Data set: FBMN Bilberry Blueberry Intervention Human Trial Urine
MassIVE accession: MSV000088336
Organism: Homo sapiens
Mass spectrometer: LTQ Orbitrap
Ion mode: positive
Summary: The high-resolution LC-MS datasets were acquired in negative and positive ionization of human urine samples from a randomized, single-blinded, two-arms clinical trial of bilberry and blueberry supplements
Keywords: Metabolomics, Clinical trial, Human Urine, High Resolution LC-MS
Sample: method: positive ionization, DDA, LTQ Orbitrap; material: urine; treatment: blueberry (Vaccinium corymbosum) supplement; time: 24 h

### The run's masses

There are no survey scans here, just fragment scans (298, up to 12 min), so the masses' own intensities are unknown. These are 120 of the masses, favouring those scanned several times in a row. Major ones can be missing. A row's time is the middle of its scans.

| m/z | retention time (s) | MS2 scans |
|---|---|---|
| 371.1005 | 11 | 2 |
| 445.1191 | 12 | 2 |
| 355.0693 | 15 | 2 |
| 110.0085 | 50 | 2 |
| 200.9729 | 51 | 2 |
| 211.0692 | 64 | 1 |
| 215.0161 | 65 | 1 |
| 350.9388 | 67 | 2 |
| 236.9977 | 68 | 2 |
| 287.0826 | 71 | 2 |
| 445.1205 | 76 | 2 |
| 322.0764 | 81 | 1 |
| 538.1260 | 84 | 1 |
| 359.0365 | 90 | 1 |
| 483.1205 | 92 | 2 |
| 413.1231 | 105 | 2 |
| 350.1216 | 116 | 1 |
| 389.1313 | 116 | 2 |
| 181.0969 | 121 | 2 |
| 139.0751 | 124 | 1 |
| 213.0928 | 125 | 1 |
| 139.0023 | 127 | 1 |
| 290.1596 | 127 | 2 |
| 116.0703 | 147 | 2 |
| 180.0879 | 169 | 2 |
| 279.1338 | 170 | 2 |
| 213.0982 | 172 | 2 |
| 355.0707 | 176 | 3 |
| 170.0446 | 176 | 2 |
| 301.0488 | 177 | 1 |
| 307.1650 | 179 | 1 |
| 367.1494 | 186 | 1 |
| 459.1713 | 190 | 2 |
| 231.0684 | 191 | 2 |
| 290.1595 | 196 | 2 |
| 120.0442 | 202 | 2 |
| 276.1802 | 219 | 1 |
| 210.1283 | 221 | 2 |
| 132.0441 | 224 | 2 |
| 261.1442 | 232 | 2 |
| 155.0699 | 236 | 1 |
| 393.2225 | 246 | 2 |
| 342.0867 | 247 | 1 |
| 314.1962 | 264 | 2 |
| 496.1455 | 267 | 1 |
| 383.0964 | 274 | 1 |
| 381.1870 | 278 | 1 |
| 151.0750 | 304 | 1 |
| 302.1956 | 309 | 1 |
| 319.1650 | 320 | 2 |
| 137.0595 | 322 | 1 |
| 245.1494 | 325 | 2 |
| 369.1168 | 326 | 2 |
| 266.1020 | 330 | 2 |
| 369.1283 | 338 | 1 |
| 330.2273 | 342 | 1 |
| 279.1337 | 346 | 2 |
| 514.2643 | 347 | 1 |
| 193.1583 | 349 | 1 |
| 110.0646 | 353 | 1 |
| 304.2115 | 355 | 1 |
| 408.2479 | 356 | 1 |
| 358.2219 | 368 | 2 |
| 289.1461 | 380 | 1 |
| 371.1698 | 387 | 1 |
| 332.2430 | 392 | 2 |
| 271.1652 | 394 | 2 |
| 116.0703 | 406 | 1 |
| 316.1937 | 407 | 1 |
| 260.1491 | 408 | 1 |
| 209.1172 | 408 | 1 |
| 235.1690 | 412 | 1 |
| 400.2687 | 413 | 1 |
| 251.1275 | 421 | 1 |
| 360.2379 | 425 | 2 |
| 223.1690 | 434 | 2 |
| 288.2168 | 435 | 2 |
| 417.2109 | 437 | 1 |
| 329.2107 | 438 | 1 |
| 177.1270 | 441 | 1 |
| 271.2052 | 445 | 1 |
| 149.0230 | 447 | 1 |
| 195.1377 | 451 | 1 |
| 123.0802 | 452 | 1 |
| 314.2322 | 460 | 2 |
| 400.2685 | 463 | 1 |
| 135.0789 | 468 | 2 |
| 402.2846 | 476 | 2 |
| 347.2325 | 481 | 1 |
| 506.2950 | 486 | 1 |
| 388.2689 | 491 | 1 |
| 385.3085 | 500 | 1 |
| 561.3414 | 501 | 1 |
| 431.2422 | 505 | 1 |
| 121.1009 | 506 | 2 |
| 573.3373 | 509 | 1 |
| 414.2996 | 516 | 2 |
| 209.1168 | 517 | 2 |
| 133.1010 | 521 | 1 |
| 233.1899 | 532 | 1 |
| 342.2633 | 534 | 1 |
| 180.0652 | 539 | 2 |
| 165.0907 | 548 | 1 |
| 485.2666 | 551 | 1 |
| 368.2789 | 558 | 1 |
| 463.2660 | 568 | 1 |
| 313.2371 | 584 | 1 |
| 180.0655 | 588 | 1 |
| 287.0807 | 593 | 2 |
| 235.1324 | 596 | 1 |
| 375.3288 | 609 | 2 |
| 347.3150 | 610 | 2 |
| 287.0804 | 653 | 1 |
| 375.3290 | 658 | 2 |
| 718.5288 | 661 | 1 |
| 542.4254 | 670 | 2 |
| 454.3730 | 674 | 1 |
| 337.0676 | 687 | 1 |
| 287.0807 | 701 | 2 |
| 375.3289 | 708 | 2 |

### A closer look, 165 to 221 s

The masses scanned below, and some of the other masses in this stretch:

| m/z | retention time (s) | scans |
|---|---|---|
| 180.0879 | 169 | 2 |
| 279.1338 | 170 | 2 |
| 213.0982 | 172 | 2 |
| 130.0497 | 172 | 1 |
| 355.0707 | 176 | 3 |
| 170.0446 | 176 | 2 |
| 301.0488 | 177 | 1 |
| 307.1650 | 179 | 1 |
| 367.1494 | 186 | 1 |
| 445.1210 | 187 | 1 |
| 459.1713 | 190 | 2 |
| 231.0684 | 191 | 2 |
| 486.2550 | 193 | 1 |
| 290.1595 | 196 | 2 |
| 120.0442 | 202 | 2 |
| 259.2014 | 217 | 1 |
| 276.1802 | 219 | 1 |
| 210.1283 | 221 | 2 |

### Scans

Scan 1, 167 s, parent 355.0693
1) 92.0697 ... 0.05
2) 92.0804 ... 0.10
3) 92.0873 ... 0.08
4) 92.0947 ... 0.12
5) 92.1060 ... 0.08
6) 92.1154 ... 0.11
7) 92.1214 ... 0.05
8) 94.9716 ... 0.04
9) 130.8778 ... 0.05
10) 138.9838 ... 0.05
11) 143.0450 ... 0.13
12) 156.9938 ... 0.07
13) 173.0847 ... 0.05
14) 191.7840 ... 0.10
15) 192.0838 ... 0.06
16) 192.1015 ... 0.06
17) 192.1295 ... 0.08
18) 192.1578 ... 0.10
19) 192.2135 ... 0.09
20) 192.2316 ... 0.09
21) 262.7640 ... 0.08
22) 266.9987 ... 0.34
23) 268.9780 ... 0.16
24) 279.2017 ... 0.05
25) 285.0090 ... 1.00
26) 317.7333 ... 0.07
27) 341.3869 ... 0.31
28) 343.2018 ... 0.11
Reads as siloxane background ion. This scan alone may not settle the call. (p = 0.93)

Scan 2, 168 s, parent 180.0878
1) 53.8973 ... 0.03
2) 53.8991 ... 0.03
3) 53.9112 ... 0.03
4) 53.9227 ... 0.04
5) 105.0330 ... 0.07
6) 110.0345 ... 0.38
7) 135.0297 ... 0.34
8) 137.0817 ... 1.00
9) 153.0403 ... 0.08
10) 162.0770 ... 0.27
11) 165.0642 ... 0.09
[M+H]+ of C7H9N5O; best candidate, uncertain: CN(C)c1nc2nc[nH]c2c(=O)[nH]1. (p = 0.61).
Peak assignments:
m/z 162.0770 C7H8N5+ (H2O lost)
m/z 137.0817 C6H9N4+ (HNCO lost)
m/z 135.0297 C5H3N4O+ (C2H7N lost)
m/z 110.0345 C4H4N3O+ (C3H6N2 lost)
Chance of each structure for C7H9N5O [M+H]+:
CN(C)c1nc2nc[nH]c2c(=O)[nH]1, p=0.61
6-(dimethylamino)-3,7-dihydropurin-2-one, CN(C)c1nc(=O)[nH]c2nc[nH]c12, p=0.04
none of these, p=0.35

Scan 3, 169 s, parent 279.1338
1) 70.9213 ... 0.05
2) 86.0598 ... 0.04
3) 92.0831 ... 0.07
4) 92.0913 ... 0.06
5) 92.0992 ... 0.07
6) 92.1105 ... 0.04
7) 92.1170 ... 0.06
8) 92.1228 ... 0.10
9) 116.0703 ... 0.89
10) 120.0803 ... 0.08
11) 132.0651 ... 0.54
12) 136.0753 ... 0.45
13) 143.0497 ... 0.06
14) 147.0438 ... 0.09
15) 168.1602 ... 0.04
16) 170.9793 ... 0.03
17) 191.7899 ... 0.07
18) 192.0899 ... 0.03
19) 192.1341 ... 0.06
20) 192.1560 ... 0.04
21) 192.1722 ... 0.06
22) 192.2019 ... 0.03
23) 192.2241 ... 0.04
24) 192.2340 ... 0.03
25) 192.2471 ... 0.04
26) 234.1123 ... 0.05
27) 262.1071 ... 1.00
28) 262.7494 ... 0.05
Tentatively tyrosyl-proline, NC(Cc1ccc(O)cc1)C(=O)N1CCCC1C(=O)O or a related isomer (C14H18N2O4, [M+H]+). (p = 0.64).
Peak assignments:
m/z 262.1071 C14H16NO4+ (NH3 lost)
m/z 234.1123 C13H16NO3+ (CH3NO lost)
m/z 147.0438 C9H7O2+
m/z 143.0497 C10H7O+
m/z 136.0753 C8H10NO+
m/z 132.0651 C5H10NO3+
m/z 120.0803 C8H10N+
m/z 116.0703 C5H10NO2+
Chance of each structure for C14H18N2O4 [M+H]+:
tyrosyl-proline, NC(Cc1ccc(O)cc1)C(=O)N1CCCC1C(=O)O, p=0.31
none of these, p=0.69

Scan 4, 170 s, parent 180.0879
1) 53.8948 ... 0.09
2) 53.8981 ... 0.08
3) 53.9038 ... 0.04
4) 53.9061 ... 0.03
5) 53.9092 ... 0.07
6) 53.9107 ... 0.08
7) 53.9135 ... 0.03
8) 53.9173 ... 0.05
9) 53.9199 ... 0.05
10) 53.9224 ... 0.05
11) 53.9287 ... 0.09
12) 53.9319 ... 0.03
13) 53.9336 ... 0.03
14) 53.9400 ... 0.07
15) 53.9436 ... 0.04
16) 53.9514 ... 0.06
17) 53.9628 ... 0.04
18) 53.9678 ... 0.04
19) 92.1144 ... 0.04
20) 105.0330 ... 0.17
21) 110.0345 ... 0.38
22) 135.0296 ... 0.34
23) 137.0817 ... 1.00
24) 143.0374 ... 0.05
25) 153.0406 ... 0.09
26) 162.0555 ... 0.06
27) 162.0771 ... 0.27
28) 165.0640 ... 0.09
C7H10N5O+; most likely C7H9N5O as [M+H]+. No structure assigned. This scan alone may not settle the call. (p = 0.93).
Peak assignments:
m/z 162.0771 C7H8N5+ (H2O lost)
m/z 137.0817 C6H9N4+ (HNCO lost)
m/z 135.0296 C5H3N4O+ (C2H7N lost)
m/z 110.0345 C4H4N3O+ (C3H6N2 lost)
Chance of each structure for C7H9N5O [M+H]+:
CN(C)c1nc2nc[nH]c2c(=O)[nH]1, p=0.15
none of these, p=0.85

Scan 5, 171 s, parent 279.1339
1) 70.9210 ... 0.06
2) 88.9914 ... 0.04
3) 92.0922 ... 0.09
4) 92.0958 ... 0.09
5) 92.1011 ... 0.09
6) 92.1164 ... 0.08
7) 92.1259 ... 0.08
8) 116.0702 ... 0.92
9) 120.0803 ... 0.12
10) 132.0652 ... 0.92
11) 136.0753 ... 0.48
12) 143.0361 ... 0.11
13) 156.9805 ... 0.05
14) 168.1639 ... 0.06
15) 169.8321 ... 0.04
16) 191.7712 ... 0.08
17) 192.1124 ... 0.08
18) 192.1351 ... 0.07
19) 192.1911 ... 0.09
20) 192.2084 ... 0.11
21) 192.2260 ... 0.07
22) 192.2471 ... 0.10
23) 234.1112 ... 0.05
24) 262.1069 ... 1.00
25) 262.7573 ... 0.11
Tentatively tyrosyl-proline, NC(Cc1ccc(O)cc1)C(=O)N1CCCC1C(=O)O or a related isomer (C14H18N2O4, [M+H]+). (p = 0.64).
Peak assignments:
m/z 262.1069 C14H16NO4+ (NH3 lost)
m/z 234.1112 C13H16NO3+ (CH3NO lost)
m/z 143.0361 C9H5NO+•
m/z 136.0753 C8H10NO+
m/z 132.0652 C5H10NO3+
m/z 120.0803 C8H10N+
m/z 116.0702 C5H10NO2+
Chance of each structure for C14H18N2O4 [M+H]+:
tyrosyl-proline, NC(Cc1ccc(O)cc1)C(=O)N1CCCC1C(=O)O, p=0.40
none of these, p=0.60

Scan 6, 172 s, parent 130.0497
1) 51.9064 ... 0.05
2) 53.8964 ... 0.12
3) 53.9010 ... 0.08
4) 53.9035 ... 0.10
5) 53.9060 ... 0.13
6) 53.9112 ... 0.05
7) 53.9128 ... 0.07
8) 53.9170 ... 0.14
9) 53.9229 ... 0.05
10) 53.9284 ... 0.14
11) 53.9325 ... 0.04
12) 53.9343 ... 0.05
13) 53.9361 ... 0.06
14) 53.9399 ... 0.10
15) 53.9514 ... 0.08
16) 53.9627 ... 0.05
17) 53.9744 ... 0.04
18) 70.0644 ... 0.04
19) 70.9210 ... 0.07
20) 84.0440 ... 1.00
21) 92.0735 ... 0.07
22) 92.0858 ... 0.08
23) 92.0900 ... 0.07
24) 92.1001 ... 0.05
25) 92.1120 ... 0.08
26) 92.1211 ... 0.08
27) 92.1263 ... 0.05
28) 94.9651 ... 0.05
C5H8NO3+; most likely C5H7NO3 as [M+H]+. No structure assigned. (p = 0.71).
Peak assignments:
m/z 84.0440 C4H6NO+ (CH2O2 lost)
Chance of each structure for C5H7NO3 [M+H]+:
Pyroglutamic acid, O=C1CCC(C(=O)O)N1, p=0.10
4-hydroxy-2,3-dihydro-1H-pyrrole-2-carboxylic acid, O=C(O)C1CC(O)=CN1, p=0.10
none of these, p=0.80

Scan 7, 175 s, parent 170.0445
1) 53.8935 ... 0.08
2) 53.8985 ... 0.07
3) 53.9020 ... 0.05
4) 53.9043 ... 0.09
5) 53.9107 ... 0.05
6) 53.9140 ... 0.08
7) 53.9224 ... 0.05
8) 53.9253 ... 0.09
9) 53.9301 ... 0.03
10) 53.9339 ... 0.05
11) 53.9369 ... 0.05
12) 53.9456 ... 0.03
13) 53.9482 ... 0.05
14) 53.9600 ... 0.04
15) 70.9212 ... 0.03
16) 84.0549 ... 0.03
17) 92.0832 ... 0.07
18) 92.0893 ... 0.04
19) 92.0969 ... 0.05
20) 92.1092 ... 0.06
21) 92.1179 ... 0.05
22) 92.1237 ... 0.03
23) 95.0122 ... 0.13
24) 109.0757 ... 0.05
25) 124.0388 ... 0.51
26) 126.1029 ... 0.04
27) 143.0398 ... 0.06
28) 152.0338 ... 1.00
The ion is C7H8NO4+. This scan alone may not settle the call. (p = 0.97).
Peak assignments:
m/z 152.0338 C7H6NO3+ (H2O lost)
m/z 124.0388 C6H6NO2+ (CH2O2 lost)
m/z 95.0122 C5H3O2+ (C2H5NO2 lost)
Chance of each structure for C7H7NO4 [M+H]+:
3,5-Dihydroxyanthranilic acid, Nc1c(O)cc(O)cc1C(=O)O, p=0.13
4-hydroxy-5-methyl-2-oxo-1H-pyridine-3-carboxylic acid, Cc1c[nH]c(=O)c(C(=O)O)c1O, p=0.07
3-hydroxy-6-methyl-1-oxidopyridin-1-ium-2-carboxylic acid, Cc1ccc(O)c(C(=O)O)[n+]1[O-], p=0.03
none of these, p=0.77

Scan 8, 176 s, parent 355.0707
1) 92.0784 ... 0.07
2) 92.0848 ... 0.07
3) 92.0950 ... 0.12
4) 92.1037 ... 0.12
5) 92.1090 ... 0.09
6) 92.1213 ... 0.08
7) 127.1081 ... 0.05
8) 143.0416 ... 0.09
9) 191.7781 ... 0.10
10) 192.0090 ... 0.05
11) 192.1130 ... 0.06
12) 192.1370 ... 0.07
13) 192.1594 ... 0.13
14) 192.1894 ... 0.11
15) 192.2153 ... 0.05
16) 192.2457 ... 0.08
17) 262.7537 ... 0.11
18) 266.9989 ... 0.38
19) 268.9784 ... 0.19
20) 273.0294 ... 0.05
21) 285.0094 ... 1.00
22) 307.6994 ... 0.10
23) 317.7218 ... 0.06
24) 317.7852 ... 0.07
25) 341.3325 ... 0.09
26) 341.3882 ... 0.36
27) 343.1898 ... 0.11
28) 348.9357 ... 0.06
Reads as siloxane background ion. This scan alone may not settle the call. (p = 0.92)

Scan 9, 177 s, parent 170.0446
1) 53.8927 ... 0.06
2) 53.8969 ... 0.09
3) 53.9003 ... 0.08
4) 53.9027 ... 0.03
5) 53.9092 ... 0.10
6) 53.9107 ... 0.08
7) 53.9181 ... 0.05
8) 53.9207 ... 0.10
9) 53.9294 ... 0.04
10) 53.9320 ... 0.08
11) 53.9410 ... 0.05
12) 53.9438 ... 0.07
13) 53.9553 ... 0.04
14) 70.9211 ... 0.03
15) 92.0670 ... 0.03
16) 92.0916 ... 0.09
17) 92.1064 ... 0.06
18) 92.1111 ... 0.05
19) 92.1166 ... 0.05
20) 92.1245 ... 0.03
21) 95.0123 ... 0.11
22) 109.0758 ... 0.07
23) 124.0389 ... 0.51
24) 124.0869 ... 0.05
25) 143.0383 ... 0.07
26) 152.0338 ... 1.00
The ion is C7H8NO4+. This scan alone may not settle the call. (p = 0.97).
Peak assignments:
m/z 152.0338 C7H6NO3+ (H2O lost)
m/z 124.0389 C6H6NO2+ (CH2O2 lost)
m/z 95.0123 C5H3O2+ (C2H5NO2 lost)
Chance of each structure for C7H7NO4 [M+H]+:
3,5-Dihydroxyanthranilic acid, Nc1c(O)cc(O)cc1C(=O)O, p=0.13
4-hydroxy-5-methyl-2-oxo-1H-pyridine-3-carboxylic acid, Cc1c[nH]c(=O)c(C(=O)O)c1O, p=0.07
3-hydroxy-6-methyl-1-oxidopyridin-1-ium-2-carboxylic acid, Cc1ccc(O)c(C(=O)O)[n+]1[O-], p=0.03
none of these, p=0.77

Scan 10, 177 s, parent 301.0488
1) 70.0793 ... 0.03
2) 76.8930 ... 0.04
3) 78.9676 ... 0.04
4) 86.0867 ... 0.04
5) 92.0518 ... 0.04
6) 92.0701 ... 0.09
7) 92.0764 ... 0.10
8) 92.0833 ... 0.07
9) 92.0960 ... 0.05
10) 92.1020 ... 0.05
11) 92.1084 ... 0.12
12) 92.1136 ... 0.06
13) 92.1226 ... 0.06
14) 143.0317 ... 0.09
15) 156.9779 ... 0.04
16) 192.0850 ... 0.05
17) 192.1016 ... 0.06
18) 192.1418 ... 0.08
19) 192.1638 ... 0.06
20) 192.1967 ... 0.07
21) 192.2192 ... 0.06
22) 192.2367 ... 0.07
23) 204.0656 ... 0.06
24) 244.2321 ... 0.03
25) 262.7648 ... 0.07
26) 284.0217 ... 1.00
Losses from the precursor: NH3 to 284.0217. Formula candidates: C11H13N2O6S+, score 0.48.

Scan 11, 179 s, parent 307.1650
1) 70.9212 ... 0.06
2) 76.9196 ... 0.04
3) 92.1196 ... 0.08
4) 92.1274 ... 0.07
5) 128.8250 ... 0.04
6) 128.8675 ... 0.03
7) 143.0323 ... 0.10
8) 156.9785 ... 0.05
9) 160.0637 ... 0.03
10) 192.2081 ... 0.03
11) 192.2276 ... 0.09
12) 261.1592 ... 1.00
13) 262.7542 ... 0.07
Best ion formula, uncertain: C16H23N2O4+. (p = 0.69).
Peak assignments:
m/z 261.1592 C15H21N2O2+ (CH2O2 lost)

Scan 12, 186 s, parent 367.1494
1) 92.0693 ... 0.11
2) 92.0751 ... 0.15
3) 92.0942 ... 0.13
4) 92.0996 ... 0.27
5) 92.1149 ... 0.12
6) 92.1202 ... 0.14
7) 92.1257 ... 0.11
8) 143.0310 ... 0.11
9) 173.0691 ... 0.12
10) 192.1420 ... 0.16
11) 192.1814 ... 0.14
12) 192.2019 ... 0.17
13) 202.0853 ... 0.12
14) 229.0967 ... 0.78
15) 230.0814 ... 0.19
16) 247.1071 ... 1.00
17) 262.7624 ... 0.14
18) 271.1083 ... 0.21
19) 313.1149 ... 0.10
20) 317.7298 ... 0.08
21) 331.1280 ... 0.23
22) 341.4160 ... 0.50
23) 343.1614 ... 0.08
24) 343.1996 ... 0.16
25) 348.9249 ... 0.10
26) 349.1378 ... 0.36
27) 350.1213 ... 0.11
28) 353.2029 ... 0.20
[M+H]+ of C17H22N2O7, probably Tryptophan 2-C-mannoside, NC(Cc1c(C2OC(CO)C(O)C(O)C2O)[nH]c2ccccc12)C(=O)O.

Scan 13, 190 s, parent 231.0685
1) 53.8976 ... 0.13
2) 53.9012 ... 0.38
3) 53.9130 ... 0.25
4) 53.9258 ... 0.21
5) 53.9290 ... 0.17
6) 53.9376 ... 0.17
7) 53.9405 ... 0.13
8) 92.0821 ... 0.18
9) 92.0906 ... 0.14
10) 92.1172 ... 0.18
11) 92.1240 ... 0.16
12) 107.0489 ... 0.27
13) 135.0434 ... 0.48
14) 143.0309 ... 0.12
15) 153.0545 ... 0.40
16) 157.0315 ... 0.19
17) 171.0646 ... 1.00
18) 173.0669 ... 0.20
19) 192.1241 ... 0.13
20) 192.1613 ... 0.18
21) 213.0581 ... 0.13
Best ion formula, uncertain: C10H15O4S+. This spectrum alone may not be enough to confirm it. Much of the strong signal is not assigned to this ion.

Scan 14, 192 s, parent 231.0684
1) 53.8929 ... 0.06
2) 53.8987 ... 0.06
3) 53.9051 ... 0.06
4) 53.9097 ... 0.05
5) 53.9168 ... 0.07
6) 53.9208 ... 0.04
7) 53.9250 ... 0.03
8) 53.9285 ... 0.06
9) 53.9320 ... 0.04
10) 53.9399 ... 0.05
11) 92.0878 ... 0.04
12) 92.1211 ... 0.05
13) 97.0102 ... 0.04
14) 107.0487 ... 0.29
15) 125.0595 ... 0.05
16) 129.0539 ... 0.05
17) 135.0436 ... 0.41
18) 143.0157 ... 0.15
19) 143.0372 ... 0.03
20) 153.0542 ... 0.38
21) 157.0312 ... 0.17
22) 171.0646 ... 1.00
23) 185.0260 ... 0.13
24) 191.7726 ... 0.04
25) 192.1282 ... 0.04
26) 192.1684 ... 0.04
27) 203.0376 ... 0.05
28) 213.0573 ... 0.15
Best ion formula, uncertain: C10H15O4S+. (p = 0.56).
Peak assignments:
m/z 213.0573 C10H13O3S+ (H2O lost)
m/z 203.0376 C8H11O4S+ (C2H4 lost)
m/z 185.0260 C8H9O3S+ (C2H6O lost)
m/z 171.0646 C8H11O4+ (C2H4S lost)
m/z 157.0312 C7H9O2S+ (C3H6O2 lost)
m/z 153.0542 C8H9O3+ (C2H6OS lost)
m/z 143.0157 C6H7O2S+ (C4H8O2 lost)
m/z 135.0436 C8H7O2+
m/z 129.0539 C6H9O3+
m/z 125.0595 C7H9O2+
m/z 107.0487 C7H7O+

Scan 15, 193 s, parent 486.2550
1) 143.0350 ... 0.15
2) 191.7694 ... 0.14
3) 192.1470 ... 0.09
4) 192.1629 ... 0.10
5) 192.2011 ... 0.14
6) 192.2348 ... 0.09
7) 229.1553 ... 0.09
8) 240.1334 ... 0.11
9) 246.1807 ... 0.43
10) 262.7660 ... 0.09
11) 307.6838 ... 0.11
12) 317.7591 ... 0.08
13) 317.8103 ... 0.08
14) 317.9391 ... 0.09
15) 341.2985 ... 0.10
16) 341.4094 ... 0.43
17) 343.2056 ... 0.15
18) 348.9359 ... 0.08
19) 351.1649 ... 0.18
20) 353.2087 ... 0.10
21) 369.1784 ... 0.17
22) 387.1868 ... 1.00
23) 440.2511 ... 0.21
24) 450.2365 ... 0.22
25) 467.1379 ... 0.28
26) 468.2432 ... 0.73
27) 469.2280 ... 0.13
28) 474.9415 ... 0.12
Losses from the precursor: NH3 to 469.2280, H2O to 468.2432.

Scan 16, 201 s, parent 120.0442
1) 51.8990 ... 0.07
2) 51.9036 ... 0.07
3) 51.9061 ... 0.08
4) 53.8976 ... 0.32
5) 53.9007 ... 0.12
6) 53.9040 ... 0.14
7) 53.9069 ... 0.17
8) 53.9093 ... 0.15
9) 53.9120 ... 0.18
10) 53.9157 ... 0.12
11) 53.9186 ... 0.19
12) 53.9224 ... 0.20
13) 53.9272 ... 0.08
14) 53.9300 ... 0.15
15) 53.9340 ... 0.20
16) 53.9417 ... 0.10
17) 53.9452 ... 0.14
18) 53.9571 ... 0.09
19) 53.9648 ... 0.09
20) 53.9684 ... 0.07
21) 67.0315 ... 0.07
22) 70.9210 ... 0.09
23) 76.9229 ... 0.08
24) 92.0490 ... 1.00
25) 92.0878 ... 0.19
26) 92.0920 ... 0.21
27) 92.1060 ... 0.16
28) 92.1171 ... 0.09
The ion is C7H6NO+. This scan alone may not settle the call. Much of the strong signal is not assigned to this ion.

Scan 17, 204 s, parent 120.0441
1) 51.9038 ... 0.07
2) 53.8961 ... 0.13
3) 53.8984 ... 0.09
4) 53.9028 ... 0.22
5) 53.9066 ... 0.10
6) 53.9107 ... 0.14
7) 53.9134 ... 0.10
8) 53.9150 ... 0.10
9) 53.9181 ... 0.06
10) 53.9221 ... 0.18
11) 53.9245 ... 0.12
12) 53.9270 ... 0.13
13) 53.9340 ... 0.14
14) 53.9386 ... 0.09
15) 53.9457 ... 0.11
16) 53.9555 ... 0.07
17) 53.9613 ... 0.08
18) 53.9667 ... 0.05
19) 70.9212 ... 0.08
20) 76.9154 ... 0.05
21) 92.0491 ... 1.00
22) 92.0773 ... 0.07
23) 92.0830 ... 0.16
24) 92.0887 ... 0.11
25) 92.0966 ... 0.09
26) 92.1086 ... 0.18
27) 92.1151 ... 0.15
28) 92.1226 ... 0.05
The ion is C7H6NO+. This scan alone may not settle the call. Much of the strong signal is not assigned to this ion.

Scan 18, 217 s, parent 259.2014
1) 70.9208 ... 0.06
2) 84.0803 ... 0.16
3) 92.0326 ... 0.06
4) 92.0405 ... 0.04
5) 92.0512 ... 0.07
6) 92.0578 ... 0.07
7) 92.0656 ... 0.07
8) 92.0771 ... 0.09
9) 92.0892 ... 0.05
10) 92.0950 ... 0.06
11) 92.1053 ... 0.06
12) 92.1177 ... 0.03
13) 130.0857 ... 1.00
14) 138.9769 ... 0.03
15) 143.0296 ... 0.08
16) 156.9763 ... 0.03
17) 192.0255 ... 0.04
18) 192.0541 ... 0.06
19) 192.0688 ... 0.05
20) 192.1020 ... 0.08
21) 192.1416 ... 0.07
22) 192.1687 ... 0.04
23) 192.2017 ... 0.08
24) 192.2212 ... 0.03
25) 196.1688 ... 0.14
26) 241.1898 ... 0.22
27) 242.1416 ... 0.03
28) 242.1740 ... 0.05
C13H27N2O3+; most likely C13H26N2O3 as [M+H]+. No structure assigned. (p = 0.96). Class: Carboxylic acids and derivatives.
Peak assignments:
m/z 242.1740 C13H24NO3+ (NH3 lost)
m/z 241.1898 C13H25N2O2+ (H2O lost)
m/z 196.1688 C12H22NO+ (CH5NO2 lost)
m/z 130.0857 C6H12NO2+
m/z 84.0803 C5H10N+

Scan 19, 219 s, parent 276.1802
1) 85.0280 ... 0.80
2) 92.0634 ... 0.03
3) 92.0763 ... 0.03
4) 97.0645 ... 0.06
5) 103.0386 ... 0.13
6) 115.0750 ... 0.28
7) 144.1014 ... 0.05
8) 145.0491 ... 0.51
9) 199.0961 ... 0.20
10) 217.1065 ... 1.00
Lipid: CAR 6:0;O (C13H25NO5, [M+H]+).
Peak assignments:
m/z 217.1065 C10H17O5+ (C3H9N lost)
m/z 199.0961 C10H15O4+
m/z 145.0491 C6H9O4+
m/z 144.1014 C7H14NO2+
m/z 115.0750 C6H11O2+
m/z 103.0386 C4H7O3+
m/z 97.0645 C6H9O+
m/z 85.0280 C4H5O2+

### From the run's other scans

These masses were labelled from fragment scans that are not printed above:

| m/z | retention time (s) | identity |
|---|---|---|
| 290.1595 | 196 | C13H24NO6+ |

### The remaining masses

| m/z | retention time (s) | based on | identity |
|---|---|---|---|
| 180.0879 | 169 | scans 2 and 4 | tentatively CN(C)c1nc2nc[nH]c2c(=O)[nH]1, C7H9N5O [M+H]+ |
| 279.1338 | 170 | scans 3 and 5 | tentatively tyrosyl-proline or an isomer, C14H18N2O4 [M+H]+ |
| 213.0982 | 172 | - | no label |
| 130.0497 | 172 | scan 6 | probably C5H7NO3 [M+H]+ |
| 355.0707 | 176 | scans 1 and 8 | probably a siloxane background ion |
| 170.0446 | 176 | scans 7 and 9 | probably C7H8NO4+ |
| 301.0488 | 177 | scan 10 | no label |
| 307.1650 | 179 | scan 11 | tentatively C16H23N2O4+ |
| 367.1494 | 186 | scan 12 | likely Tryptophan 2-C-mannoside, C17H22N2O7 [M+H]+ |
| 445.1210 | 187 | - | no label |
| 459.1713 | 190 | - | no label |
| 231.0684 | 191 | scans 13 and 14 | tentatively C10H15O4S+ (the spectrum may be mixed) |
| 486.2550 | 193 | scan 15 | no label |
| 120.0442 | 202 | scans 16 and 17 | probably C7H6NO+ (the spectrum may be mixed) |
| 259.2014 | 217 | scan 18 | probably C13H26N2O3 [M+H]+ |
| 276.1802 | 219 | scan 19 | CAR 6:0;O, C13H25NO5 [M+H]+ |
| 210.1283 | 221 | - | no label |